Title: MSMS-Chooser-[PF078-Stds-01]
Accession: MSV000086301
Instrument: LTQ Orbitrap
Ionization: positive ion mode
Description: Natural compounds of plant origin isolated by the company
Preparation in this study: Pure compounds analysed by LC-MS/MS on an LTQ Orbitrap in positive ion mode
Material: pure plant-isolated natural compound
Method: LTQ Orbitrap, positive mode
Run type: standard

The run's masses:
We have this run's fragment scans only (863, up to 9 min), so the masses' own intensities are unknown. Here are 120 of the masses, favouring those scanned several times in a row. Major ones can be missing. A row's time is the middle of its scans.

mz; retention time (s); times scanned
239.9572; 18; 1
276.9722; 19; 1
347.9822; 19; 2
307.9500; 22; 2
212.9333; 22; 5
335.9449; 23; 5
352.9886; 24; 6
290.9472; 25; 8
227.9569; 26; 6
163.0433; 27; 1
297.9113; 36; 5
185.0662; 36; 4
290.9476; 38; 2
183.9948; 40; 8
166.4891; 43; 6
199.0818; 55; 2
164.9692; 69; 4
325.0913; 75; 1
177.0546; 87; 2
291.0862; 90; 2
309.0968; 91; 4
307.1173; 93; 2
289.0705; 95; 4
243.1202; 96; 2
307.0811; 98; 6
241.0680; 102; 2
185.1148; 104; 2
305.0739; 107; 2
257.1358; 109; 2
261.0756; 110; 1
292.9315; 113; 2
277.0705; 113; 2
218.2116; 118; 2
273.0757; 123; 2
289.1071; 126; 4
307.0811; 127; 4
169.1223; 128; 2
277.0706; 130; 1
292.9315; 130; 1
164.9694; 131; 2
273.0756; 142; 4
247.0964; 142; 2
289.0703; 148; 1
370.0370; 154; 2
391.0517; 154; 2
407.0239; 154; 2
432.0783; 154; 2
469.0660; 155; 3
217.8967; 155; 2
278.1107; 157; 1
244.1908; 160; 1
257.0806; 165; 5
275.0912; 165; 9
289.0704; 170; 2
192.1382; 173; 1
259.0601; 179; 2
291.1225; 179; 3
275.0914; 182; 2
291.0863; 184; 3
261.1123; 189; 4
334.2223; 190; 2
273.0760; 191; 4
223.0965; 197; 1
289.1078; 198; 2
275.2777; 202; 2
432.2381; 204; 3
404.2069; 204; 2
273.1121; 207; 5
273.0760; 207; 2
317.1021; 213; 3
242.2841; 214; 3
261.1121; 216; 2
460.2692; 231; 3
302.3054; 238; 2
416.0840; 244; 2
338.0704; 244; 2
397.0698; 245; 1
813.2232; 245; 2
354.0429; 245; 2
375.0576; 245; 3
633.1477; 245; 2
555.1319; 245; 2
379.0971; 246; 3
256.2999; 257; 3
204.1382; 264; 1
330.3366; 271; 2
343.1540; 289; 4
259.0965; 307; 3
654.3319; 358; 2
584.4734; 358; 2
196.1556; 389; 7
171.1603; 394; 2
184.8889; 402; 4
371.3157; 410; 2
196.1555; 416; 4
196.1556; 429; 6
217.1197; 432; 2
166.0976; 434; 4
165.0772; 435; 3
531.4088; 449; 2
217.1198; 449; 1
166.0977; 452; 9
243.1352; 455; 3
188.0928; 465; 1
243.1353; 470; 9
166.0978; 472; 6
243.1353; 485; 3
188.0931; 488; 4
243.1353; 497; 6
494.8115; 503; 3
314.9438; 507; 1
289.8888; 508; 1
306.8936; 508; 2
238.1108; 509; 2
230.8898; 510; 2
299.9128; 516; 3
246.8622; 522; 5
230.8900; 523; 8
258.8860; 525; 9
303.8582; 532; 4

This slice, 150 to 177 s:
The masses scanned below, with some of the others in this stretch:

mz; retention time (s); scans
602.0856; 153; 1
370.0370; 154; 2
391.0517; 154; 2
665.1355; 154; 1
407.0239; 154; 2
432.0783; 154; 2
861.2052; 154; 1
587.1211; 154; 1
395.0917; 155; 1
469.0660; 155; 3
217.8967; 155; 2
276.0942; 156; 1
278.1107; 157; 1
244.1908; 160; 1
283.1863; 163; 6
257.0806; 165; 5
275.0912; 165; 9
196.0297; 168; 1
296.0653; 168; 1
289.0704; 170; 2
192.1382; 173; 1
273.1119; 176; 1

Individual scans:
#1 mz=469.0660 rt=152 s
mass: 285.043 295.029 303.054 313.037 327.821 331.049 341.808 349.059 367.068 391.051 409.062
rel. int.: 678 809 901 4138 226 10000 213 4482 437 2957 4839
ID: Candidate ion formulas, none certain: C16H21O14S+ 0.20. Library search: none.

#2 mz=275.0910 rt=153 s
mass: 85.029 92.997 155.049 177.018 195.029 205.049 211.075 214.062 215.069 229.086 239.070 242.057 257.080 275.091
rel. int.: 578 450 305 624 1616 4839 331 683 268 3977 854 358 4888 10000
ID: C15H15O5+; most likely C15H14O5 as [M+H]+. No structure assigned.
Fragment ions: 275.091 = precursor; 257.080 = C15H13O4+; 239.070 = C15H11O3+; 229.086 = C14H13O3+; 215.069 = C13H11O3+; 214.062 = C13H10O3+•; 211.075 = C14H11O2+; 205.049 = C11H9O4+; 195.029 = C9H7O5+; 177.018 = C9H5O4+; 155.049 = C11H7O+; 85.029 = C4H5O2+

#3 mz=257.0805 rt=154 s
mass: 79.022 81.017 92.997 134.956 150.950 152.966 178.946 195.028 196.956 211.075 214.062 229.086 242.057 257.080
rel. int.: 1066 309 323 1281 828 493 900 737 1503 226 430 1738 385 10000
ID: Elutes with scan 2, and together they fit one molecule, C15H14O5, as [M+H]+ there and [M+H-H2O]+ here. So this ion is probably C15H13O4+.

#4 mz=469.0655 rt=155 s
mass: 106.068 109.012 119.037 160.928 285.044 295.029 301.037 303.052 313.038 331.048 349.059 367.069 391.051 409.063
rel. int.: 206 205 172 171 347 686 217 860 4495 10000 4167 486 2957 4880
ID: Candidate ion formulas, none certain: C16H21O14S+ 0.32; C17H17N4O10S+ 0.23. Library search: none.

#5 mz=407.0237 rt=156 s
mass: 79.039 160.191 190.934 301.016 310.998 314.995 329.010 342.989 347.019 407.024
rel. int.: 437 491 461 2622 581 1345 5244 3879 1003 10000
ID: Small ions: 79.039 C2H7O3+. Candidate ion formulas, none certain: C13H15N2O9S2+ 0.14. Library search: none.

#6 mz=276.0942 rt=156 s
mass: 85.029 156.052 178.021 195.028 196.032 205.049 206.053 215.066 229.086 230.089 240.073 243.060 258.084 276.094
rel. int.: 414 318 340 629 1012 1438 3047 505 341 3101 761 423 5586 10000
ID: Best ion formula, uncertain: C15H15O5+. What was isolated is the M+1 isotope of that ion.

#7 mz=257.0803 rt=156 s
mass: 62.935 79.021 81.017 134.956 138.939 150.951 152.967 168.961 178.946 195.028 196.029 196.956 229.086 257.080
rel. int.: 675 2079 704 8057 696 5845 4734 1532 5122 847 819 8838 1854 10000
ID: Elutes with scan 2, and together they fit one molecule, C15H14O5, as [M+H]+ there and [M+H-H2O]+ here. That would make the ion C15H13O4+.

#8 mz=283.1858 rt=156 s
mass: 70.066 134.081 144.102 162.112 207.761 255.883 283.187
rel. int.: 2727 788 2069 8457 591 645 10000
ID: [M+H]+ of C11H26N2O6, probably Bis-tris propane, OCC(CO)(CO)NCCCNC(CO)(CO)CO. Likely class: Organonitrogen compounds.
Ranked candidates for C11H26N2O6 [M+H]+: 0.72 Bis-tris propane, OCC(CO)(CO)NCCCNC(CO)(CO)CO; 0.28 none of these
Fragment ions: 283.187 = precursor; 162.112 = C7H16NO3+ (piece *CCCNC(CO)(CO)CO); 144.102 = C7H14NO2+; 134.081 = C5H12NO3+ (piece *CNC(CO)(CO)CO); 70.066 = C4H8N+

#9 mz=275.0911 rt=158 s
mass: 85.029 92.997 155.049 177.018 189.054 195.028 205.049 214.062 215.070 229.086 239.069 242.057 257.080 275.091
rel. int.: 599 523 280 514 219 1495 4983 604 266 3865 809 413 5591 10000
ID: C15H15O5+; most likely C15H14O5 as [M+H]+. No structure assigned.
Fragment ions: 275.091 = precursor; 257.080 = C15H13O4+; 239.069 = C15H11O3+; 229.086 = C14H13O3+; 215.070 = C13H11O3+; 214.062 = C13H10O3+•; 205.049 = C11H9O4+; 195.028 = C9H7O5+; 177.018 = C9H5O4+; 155.049 = C11H7O+; 85.029 = C4H5O2+

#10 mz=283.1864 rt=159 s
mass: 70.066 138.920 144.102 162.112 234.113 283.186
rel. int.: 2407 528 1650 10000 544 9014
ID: [M+H]+ of C11H26N2O6, probably Bis-tris propane, OCC(CO)(CO)NCCCNC(CO)(CO)CO. Likely class: Organonitrogen compounds.
Ranked candidates for C11H26N2O6 [M+H]+: 0.73 Bis-tris propane, OCC(CO)(CO)NCCCNC(CO)(CO)CO; 0.27 none of these
Fragment ions: 283.186 = precursor; 162.112 = C7H16NO3+ (piece *CCCNC(CO)(CO)CO); 144.102 = C7H14NO2+; 70.066 = C4H8N+

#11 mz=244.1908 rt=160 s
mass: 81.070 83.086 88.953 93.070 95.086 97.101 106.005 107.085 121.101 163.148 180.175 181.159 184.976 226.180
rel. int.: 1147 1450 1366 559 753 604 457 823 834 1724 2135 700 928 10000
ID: C13H26NO3+; most likely C13H25NO3 as [M+H]+. No structure assigned. Likely class: Fatty Acyls.
Ranked candidates for C13H25NO3 [M+H]+: 0.21 13-amino-13-oxotridecanoic acid, NC(=O)CCCCCCCCCCCC(=O)O (in silico); 0.79 none of these
Fragment ions: 226.180 = C13H24NO2+; 181.159 = C12H21O+; 180.175 = C12H22N+; 163.148 = C12H19+; 121.101 = C9H13+; 107.085 = C8H11+; 97.101 = C7H13+; 95.086 = C7H11+; 93.070 = C7H9+; 83.086 = C6H11+; 81.070 = C6H9+

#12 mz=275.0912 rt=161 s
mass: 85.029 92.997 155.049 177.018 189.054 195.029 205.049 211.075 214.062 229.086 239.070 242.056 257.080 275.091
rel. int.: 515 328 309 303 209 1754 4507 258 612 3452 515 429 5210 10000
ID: C15H15O5+; most likely C15H14O5 as [M+H]+. No structure assigned.
Fragment ions: 275.091 = precursor; 257.080 = C15H13O4+; 239.070 = C15H11O3+; 229.086 = C14H13O3+; 214.062 = C13H10O3+•; 211.075 = C14H11O2+; 205.049 = C11H9O4+; 195.029 = C9H7O5+; 189.054 = C11H9O3+; 177.018 = C9H5O4+; 155.049 = C11H7O+; 85.029 = C4H5O2+

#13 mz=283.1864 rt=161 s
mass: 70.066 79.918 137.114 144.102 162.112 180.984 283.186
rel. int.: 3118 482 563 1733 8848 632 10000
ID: [M+H]+ of C11H26N2O6, probably Bis-tris propane, OCC(CO)(CO)NCCCNC(CO)(CO)CO. Likely class: Organonitrogen compounds.
Ranked candidates for C11H26N2O6 [M+H]+: 0.72 Bis-tris propane, OCC(CO)(CO)NCCCNC(CO)(CO)CO; 0.28 none of these
Fragment ions: 283.186 = precursor; 162.112 = C7H16NO3+ (piece *CCCNC(CO)(CO)CO); 144.102 = C7H14NO2+; 70.066 = C4H8N+

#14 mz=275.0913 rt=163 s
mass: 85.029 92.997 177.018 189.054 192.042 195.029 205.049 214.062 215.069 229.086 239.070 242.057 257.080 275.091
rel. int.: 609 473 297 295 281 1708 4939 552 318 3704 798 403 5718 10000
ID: C15H15O5+; most likely C15H14O5 as [M+H]+. No structure assigned.
Fragment ions: 275.091 = precursor; 257.080 = C15H13O4+; 239.070 = C15H11O3+; 229.086 = C14H13O3+; 215.069 = C13H11O3+; 205.049 = C11H9O4+; 195.029 = C9H7O5+; 189.054 = C11H9O3+; 177.018 = C9H5O4+; 85.029 = C4H5O2+

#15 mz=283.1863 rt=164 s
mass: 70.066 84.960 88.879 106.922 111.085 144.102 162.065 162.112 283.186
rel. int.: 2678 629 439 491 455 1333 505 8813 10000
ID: [M+H]+ of C11H26N2O6, probably Bis-tris propane, OCC(CO)(CO)NCCCNC(CO)(CO)CO. Likely class: Organonitrogen compounds.
Ranked candidates for C11H26N2O6 [M+H]+: 0.72 Bis-tris propane, OCC(CO)(CO)NCCCNC(CO)(CO)CO; 0.28 none of these
Fragment ions: 283.186 = precursor; 162.112 = C7H16NO3+ (piece *CCCNC(CO)(CO)CO); 144.102 = C7H14NO2+; 70.066 = C4H8N+

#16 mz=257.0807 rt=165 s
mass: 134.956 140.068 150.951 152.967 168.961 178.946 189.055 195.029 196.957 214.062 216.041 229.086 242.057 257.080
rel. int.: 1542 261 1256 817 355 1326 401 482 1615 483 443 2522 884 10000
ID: Elutes with scan 2, and together they fit one molecule, C15H14O5, as [M+H]+ there and [M+H-H2O]+ here. So this ion is probably C15H13O4+.

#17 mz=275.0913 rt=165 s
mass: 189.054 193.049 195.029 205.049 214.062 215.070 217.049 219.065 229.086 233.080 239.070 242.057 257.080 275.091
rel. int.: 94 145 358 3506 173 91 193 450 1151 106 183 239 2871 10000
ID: C15H15O5+; most likely C15H14O5 as [M+H]+. No structure assigned.
Fragment ions: 275.091 = precursor; 257.080 = C15H13O4+; 239.070 = C15H11O3+; 229.086 = C14H13O3+; 219.065 = C12H11O4+; 217.049 = C12H9O4+; 205.049 = C11H9O4+; 195.029 = C9H7O5+; 193.049 = C10H9O4+

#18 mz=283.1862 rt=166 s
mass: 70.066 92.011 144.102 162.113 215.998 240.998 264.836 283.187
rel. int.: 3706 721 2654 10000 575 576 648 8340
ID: [M+H]+ of C11H26N2O6, probably Bis-tris propane, OCC(CO)(CO)NCCCNC(CO)(CO)CO. Likely class: Organonitrogen compounds.
Ranked candidates for C11H26N2O6 [M+H]+: 0.72 Bis-tris propane, OCC(CO)(CO)NCCCNC(CO)(CO)CO; 0.28 none of these
Fragment ions: 283.187 = precursor; 162.113 = C7H16NO3+ (piece *CCCNC(CO)(CO)CO); 144.102 = C7H14NO2+; 70.066 = C4H8N+

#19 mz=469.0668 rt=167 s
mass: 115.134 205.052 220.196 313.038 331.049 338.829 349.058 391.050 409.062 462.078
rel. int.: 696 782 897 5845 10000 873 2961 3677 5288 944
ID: Candidate ion formulas, none certain: C16H21O14S+ 0.17. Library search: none.

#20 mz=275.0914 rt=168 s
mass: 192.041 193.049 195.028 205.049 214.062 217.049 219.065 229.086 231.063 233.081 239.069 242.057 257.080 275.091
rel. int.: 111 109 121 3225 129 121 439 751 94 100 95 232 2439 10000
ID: C15H15O5+; most likely C15H14O5 as [M+H]+. No structure assigned. Likely class: Coumarins and derivatives.
Fragment ions: 275.091 = precursor; 257.080 = C15H13O4+; 229.086 = C14H13O3+; 219.065 = C12H11O4+; 205.049 = C11H9O4+

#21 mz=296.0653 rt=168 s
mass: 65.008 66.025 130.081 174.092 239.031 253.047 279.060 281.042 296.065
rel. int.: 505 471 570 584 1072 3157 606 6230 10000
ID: Candidate ion formulas, none certain: C15H13ClF2NO+ 0.47. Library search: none.

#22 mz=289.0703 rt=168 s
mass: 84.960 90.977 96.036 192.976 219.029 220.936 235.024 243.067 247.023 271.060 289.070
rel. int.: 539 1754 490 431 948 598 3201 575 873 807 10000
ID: The ion is C15H13O6+.
Fragment ions: 289.070 = precursor; 271.060 = C15H11O5+; 247.023 = C12H7O6+; 235.024 = C11H7O6+; 219.029 = C11H7O5+

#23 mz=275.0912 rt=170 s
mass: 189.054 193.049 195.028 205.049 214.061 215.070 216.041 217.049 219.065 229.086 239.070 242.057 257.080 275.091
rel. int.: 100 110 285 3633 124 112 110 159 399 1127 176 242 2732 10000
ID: C15H15O5+; most likely C15H14O5 as [M+H]+. No structure assigned.
Fragment ions: 275.091 = precursor; 257.080 = C15H13O4+; 239.070 = C15H11O3+; 229.086 = C14H13O3+; 219.065 = C12H11O4+; 217.049 = C12H9O4+; 205.049 = C11H9O4+; 195.028 = C9H7O5+

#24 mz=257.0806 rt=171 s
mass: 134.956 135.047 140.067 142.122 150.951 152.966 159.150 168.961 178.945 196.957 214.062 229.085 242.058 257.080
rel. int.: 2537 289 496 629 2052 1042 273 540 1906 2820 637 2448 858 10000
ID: This mass peaks at the same time as that of scan 2, and together they fit one molecule, C15H14O5, as [M+H]+ there and [M+H-H2O]+ here. That would make the ion C15H13O4+.

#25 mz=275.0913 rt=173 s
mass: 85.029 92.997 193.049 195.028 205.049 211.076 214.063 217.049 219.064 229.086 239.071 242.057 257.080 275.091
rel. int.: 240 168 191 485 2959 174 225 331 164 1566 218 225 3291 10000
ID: C15H15O5+; most likely C15H14O5 as [M+H]+. No structure assigned.
Fragment ions: 275.091 = precursor; 257.080 = C15H13O4+; 239.071 = C15H11O3+; 229.086 = C14H13O3+; 219.064 = C12H11O4+; 217.049 = C12H9O4+; 211.076 = C14H11O2+; 205.049 = C11H9O4+; 195.028 = C9H7O5+; 193.049 = C10H9O4+; 85.029 = C4H5O2+

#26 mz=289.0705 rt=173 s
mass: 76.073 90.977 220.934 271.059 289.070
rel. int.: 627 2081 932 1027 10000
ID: Best ion formula, uncertain: C15H13O6+.

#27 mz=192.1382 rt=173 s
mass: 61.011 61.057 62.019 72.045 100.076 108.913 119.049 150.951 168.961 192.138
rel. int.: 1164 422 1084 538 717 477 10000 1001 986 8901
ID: The ion is C12H18NO+. Likely class: Benzene and substituted derivatives.
Fragment ions: 192.138 = precursor; 119.049 = C8H7O+; 100.076 = C5H10NO+; 72.045 = C3H6NO+

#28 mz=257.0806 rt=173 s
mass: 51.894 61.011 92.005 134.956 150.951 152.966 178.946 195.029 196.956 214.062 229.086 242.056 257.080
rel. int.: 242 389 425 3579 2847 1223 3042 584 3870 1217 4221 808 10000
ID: This mass peaks at the same time as that of scan 2, and together they fit one molecule, C15H14O5, as [M+H]+ there and [M+H-H2O]+ here. So this ion is probably C15H13O4+.

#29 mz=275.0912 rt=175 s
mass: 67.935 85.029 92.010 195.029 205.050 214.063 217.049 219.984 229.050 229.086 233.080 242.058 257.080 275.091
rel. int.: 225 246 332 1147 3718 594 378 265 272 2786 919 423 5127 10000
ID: C15H15O5+; most likely C15H14O5 as [M+H]+. No structure assigned.
Fragment ions: 275.091 = precursor; 257.080 = C15H13O4+; 233.080 = C13H13O4+; 229.086 = C14H13O3+; 229.050 = C13H9O4+; 217.049 = C12H9O4+; 214.063 = C13H10O3+•; 205.050 = C11H9O4+; 195.029 = C9H7O5+; 85.029 = C4H5O2+

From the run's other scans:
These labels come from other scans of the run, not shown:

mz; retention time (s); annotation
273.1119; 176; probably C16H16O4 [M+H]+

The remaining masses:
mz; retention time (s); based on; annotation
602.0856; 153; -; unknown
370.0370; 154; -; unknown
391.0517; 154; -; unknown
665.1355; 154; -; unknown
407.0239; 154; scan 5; unknown
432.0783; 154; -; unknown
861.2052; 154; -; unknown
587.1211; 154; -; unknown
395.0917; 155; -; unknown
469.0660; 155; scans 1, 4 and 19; unknown
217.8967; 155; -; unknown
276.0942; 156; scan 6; perhaps an isotope peak of C15H15O5+
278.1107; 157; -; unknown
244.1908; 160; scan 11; probably C13H25NO3 [M+H]+
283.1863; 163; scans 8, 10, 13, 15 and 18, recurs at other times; likely Bis-tris propane, C11H26N2O6 [M+H]+, usually a lab contaminant (perhaps background, or a peak's tail)
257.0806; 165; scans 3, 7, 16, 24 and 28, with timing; probably [M+H-H2O]+ of the molecule that gives 275.0912 (C15H14O5)
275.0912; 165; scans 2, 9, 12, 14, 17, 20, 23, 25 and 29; probably C15H14O5 [M+H]+
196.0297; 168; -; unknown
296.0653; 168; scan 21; unknown
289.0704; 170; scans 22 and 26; C15H13O6+
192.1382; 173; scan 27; C12H18NO+

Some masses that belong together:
- At 165 s, 2 masses probably come from one molecule, C15H14O5: 275.0912 [M+H]+ and 257.0806 [M+H-H2O]+.